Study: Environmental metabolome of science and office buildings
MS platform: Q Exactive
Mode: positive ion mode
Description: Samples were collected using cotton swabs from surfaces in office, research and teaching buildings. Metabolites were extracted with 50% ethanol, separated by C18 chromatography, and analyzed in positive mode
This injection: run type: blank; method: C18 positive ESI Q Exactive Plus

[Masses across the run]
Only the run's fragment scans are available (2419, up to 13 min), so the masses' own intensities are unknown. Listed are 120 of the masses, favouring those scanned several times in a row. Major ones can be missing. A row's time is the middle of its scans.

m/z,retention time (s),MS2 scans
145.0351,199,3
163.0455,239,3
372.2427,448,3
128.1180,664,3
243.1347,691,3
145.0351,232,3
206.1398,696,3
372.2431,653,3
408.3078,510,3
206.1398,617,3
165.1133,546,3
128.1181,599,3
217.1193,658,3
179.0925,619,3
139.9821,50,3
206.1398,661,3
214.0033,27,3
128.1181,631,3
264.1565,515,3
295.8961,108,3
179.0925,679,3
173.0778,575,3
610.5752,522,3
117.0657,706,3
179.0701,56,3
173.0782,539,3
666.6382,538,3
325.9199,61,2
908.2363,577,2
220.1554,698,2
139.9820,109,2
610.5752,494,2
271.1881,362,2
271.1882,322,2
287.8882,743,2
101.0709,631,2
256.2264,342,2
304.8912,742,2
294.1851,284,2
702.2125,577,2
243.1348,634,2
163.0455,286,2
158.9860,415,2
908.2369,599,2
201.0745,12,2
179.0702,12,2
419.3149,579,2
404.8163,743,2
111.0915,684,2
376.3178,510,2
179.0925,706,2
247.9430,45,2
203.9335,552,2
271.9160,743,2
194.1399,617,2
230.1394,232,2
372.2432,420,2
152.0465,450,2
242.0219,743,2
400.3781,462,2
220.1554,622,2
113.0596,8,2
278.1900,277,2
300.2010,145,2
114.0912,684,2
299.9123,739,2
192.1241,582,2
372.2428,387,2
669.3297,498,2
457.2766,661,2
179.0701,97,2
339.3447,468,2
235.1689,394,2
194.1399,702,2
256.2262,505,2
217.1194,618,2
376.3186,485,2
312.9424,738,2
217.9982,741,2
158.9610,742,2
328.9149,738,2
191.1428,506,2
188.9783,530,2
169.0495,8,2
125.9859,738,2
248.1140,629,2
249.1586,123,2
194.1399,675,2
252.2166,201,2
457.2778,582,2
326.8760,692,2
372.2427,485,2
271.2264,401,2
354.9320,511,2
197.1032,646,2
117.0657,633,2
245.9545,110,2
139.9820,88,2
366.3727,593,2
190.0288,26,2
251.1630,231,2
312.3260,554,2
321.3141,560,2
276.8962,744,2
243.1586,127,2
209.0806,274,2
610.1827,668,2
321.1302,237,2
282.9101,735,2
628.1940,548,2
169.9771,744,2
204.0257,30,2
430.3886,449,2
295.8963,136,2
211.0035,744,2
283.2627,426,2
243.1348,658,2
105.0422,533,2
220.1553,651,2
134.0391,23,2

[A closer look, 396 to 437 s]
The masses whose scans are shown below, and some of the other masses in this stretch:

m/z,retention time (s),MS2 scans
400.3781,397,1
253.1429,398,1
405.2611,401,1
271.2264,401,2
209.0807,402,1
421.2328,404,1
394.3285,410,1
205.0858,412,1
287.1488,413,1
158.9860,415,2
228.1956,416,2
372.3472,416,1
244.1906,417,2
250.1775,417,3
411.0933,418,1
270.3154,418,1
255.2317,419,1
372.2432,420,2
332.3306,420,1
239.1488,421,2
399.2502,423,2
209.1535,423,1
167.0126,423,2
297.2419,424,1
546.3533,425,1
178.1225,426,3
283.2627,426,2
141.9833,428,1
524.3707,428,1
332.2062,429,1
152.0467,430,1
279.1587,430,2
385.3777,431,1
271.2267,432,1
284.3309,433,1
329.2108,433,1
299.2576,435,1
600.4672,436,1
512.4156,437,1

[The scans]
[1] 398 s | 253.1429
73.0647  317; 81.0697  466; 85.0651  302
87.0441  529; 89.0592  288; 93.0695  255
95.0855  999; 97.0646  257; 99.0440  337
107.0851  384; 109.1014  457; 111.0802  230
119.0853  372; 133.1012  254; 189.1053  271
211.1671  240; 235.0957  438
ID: Ion formula probably C14H21O4+. (p = 0.89).
Ranked candidates for C14H20O4 [M+H]+: Flavesone, CC(C)C(=O)C1C(=O)C(C)(C)C(=O)C(C)(C)C1=O 13%; COC1=C(C)C(=O)C(C(=O)C(C)C)C(=O)C1(C)C 12%; other 75%
Annotated peaks: 73.0647: C4H9O+; 81.0697: C6H9+; 85.0651: C5H9O+; 87.0441: C4H7O2+; 93.0695: C7H9+; 95.0855: C7H11+; 97.0646: C6H9O+; 99.0440: C5H7O2+; 107.0851: C8H11+; 109.1014: C8H13+; 111.0802: C7H11O+; 119.0853: C9H11+; 133.1012: C10H13+

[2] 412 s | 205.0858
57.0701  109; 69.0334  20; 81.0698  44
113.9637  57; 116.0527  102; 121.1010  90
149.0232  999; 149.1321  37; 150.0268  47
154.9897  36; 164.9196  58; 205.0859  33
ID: Tentatively Monobutyl phthalate, CCCCOC(=O)c1ccccc1C(=O)O (C12H14O4, [M+H-H2O]+). (p = 0.54). Class: Benzene and substituted derivatives.
Ranked candidates for C12H14O4 [M+H-H2O]+: Monobutyl phthalate, CCCCOC(=O)c1ccccc1C(=O)O 54%; other 46%
Annotated peaks: 57.0701: C4H9+; 81.0698: C6H9+; 121.1010: C9H13+; 149.0232: C8H5O3+; 205.0859: precursor

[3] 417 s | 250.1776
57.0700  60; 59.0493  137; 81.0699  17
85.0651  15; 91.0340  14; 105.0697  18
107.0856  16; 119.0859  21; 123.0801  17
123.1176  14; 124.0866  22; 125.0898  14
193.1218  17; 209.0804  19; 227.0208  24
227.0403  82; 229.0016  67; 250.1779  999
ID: Ion formula C13H25NNaO2+; adduct and structure open. Another ion of the same compound would help confirm this. (p = 0.97).
Annotated peaks: 57.0700: C4H9+; 59.0493: C3H7O+; 81.0699: C6H9+; 85.0651: C5H9O+; 105.0697: C8H9+; 107.0856: C8H11+; 119.0859: C9H11+; 123.0801: C8H11O+; 123.1176: C9H15+; 250.1779: precursor

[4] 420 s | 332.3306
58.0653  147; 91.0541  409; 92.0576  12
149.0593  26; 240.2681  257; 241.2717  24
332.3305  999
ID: Ion formula C23H42N+; adduct and structure open. (p = 1.00). Class: Benzene and substituted derivatives.
Annotated peaks: 58.0653: C3H8N+; 91.0541: C7H7+; 240.2681: C16H34N+; 332.3305: precursor

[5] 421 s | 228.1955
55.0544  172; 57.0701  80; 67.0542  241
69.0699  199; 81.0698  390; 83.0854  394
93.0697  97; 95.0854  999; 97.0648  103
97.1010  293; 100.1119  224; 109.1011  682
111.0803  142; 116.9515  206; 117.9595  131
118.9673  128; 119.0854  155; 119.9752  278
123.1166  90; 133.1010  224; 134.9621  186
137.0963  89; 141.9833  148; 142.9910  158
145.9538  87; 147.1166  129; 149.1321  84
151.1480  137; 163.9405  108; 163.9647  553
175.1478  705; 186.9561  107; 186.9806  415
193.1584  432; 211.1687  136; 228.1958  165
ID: Ion formula C13H26NO2+; adduct and structure open. (p = 0.99).
Annotated peaks: 55.0544: C4H7+; 57.0701: C4H9+; 67.0542: C5H7+; 69.0699: C5H9+; 81.0698: C6H9+; 83.0854: C6H11+; 93.0697: C7H9+; 95.0854: C7H11+; 97.0648: C6H9O+; 97.1010: C7H13+; 100.1119: C6H14N+; 109.1011: C8H13+; 111.0803: C7H11O+; 119.0854: C9H11+; 123.1166: C9H15+; 133.1010: C10H13+; 147.1166: C11H15+; 149.1321: C11H17+; 151.1480: C11H19+; 175.1478: C13H19+; 193.1584: C13H21O+; 211.1687: C13H23O2+; 228.1958: precursor

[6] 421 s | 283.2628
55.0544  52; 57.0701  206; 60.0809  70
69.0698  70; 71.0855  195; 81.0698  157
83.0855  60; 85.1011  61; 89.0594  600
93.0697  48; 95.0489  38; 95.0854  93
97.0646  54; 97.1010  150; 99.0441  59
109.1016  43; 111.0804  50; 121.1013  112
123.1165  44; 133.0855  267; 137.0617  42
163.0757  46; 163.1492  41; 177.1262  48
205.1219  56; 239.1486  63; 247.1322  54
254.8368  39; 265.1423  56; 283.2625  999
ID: Ion formula C18H35O2+; adduct and structure open. (p = 1.00).
Annotated peaks: 55.0544: C4H7+; 57.0701: C4H9+; 69.0698: C5H9+; 71.0855: C5H11+; 81.0698: C6H9+; 83.0855: C6H11+; 85.1011: C6H13+; 93.0697: C7H9+; 95.0489: C6H7O+; 95.0854: C7H11+; 97.0646: C6H9O+; 97.1010: C7H13+; 99.0441: C5H7O2+; 109.1016: C8H13+; 111.0804: C7H11O+; 121.1013: C9H13+; 123.1165: C9H15+; 283.2625: precursor

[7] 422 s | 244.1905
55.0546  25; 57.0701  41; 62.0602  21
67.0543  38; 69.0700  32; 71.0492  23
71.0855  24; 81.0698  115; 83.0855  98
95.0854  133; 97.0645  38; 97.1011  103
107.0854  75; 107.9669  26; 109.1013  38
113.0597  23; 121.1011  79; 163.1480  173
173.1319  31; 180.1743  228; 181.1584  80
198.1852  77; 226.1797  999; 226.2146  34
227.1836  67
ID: C13H26NO3+; most likely C13H25NO3 as [M+H]+. No structure assigned. (p = 0.96). Class: Fatty Acyls.
Ranked candidates for C13H25NO3 [M+H]+: 13-amino-13-oxotridecanoic acid, NC(=O)CCCCCCCCCCCC(=O)O (in silico) 21%; other 79%
Annotated peaks: 57.0701: C4H9+; 81.0698: C6H9+; 83.0855: C6H11+; 95.0854: C7H11+; 97.1011: C7H13+; 107.0854: C8H11+; 121.1011: C9H13+; 163.1480: C12H19+; 180.1743: C12H22N+; 181.1584: C12H21O+; 198.1852: C12H24NO+; 226.1797: C13H24NO2+

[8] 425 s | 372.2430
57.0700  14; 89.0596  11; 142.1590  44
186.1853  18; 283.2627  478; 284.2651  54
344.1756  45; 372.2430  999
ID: Ion formula probably C25H30N3+.

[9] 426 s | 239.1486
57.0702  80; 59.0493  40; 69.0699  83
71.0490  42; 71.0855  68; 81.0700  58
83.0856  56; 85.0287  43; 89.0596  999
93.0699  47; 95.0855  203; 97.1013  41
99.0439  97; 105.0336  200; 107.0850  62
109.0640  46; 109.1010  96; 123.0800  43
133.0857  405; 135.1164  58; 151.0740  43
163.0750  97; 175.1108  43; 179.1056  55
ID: Tentatively pentaethylene glycol, OCCOCCOCCOCCOCCO or a related isomer (C10H22O6, [M+H]+). (p = 0.69). Class: Organooxygen compounds.
Ranked candidates for C10H22O6 [M+H]+: pentaethylene glycol, OCCOCCOCCOCCOCCO 31%; other 69%
Annotated peaks: 57.0702: C4H9+; 59.0493: C3H7O+; 69.0699: C5H9+; 71.0490: C4H7O+; 71.0855: C5H11+; 81.0700: C6H9+; 83.0856: C6H11+; 85.0287: C4H5O2+; 89.0596: C4H9O2+; 93.0699: C7H9+; 95.0855: C7H11+; 97.1013: C7H13+; 99.0439: C5H7O2+; 105.0336: C7H5O+; 107.0850: C8H11+; 109.0640: C7H9O+; 109.1010: C8H13+; 123.0800: C8H11O+; 133.0857: C6H13O3+

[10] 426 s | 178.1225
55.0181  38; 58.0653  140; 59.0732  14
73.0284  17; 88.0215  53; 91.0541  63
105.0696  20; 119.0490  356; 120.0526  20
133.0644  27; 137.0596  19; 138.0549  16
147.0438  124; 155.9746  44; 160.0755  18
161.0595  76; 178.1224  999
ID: Ion formula C11H16NO+; adduct and structure open. (p = 0.94).
Ranked candidates for C11H16NO [M]+: trimethyl(phenacyl)azanium, C[N+](C)(C)CC(=O)c1ccccc1 29%; (2-formylphenyl)methyl-trimethylazanium, C[N+](C)(C)Cc1ccccc1C=O 6%; other 65%
Annotated peaks: 55.0181: C3H3O+; 58.0653: C3H8N+; 91.0541: C7H7+; 105.0696: C8H9+; 119.0490: C8H7O+; 133.0644: C9H9O+; 178.1224: precursor

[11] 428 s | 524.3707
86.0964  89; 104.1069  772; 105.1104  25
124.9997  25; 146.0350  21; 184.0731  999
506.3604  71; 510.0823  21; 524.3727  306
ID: lysophosphatidylcholine; LPC 18:0; C26H54NO7P; [M+H]+.
Annotated peaks: 86.0964: C5H12N+; 104.1069: C5H14NO+; 184.0731: C5H15NO4P+; 506.3604: C26H53NO6P+; 524.3727: precursor

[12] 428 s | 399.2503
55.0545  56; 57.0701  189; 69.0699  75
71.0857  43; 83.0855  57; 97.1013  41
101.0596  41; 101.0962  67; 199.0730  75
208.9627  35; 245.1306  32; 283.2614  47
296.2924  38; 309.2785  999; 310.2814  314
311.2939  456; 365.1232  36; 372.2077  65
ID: Ion formula C18H40O7P+; adduct and structure open. Much of the strong signal is not assigned to this ion.

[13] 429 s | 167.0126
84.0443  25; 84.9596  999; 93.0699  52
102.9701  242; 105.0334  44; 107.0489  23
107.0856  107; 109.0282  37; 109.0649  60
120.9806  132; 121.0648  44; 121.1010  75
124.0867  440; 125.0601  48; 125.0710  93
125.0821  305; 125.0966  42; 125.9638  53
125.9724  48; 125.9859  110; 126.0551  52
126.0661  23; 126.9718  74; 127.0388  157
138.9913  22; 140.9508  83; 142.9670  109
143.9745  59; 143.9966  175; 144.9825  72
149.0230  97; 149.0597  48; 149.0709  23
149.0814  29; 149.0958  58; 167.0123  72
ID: Likely calcium adduct ion: CaC5H7N2O2+. A better scan would help confirm this. (p = 0.87)

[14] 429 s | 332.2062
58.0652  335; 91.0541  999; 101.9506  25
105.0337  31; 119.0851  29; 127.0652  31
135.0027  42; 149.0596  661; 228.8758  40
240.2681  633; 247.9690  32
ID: Ion formula probably C16H30NO6+. This spectrum alone may not be enough to confirm it. (p = 0.75).
Annotated peaks: 58.0652: C3H8N+; 91.0541: C7H7+; 149.0596: C9H9O2+

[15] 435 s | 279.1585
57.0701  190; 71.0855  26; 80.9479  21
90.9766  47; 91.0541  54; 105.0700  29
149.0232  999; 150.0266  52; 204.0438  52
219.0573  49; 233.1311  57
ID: C16H23O4+; most likely C16H22O4 as [M+H]+. No structure assigned. (p = 0.97). Class: Benzene and substituted derivatives.
Annotated peaks: 57.0701: C4H9+; 91.0541: C7H7+; 149.0232: C8H5O3+

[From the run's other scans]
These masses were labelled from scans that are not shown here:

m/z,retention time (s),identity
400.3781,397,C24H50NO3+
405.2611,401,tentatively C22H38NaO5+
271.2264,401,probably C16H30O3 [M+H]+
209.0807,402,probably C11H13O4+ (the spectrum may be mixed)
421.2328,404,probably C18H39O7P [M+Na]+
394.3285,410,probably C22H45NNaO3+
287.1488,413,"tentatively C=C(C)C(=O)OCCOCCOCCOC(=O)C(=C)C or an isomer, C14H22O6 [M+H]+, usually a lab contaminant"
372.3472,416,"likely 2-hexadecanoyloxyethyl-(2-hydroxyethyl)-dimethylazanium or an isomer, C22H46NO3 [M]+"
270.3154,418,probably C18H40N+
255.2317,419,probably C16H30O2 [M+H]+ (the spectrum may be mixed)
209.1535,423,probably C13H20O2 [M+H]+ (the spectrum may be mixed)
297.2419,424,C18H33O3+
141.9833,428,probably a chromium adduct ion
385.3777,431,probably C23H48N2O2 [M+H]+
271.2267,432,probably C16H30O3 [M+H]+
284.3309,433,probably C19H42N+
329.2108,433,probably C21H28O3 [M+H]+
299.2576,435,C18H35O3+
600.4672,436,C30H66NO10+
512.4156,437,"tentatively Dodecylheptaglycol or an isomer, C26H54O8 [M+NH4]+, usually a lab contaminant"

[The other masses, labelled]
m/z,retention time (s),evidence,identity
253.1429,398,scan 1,tentatively C14H21O4+
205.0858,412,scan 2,"tentatively Monobutyl phthalate, C12H14O4 [M+H-H2O]+, usually a lab contaminant"
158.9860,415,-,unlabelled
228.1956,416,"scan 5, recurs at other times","C13H26NO2+ (perhaps background, or a peak's tail)"
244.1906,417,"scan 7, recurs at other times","probably C13H25NO3 [M+H]+ (perhaps background, or a peak's tail)"
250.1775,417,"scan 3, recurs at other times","probably C13H25NNaO2+ (perhaps background, or a peak's tail)"
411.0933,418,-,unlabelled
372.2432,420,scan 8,tentatively C25H30N3+
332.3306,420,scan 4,C23H42N+
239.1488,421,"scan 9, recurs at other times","tentatively pentaethylene glycol or an isomer, C10H22O6 [M+H]+, usually a lab contaminant (perhaps background, or a peak's tail)"
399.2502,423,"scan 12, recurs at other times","probably C18H40O7P+ (the spectrum may be mixed) (perhaps background, or a peak's tail)"
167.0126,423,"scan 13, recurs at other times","probably a calcium adduct ion (perhaps background, or a peak's tail)"
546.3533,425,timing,probably [M+Na]+ of the molecule that gives 524.3707 (LPC 18:0)
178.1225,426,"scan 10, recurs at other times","C11H16NO+ (perhaps background, or a peak's tail)"
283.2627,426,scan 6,C18H35O2+
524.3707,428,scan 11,"LPC 18:0, C26H54NO7P [M+H]+"
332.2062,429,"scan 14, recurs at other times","tentatively C16H30NO6+ (perhaps background, or a peak's tail)"
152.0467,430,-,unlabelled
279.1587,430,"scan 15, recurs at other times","probably C16H22O4 [M+H]+ (perhaps background, or a peak's tail)"

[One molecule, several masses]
- At 428 s, 2 masses probably come from one molecule, LPC 18:0 (C26H54NO7P): 524.3707 [M+H]+ and 546.3533 [M+Na]+.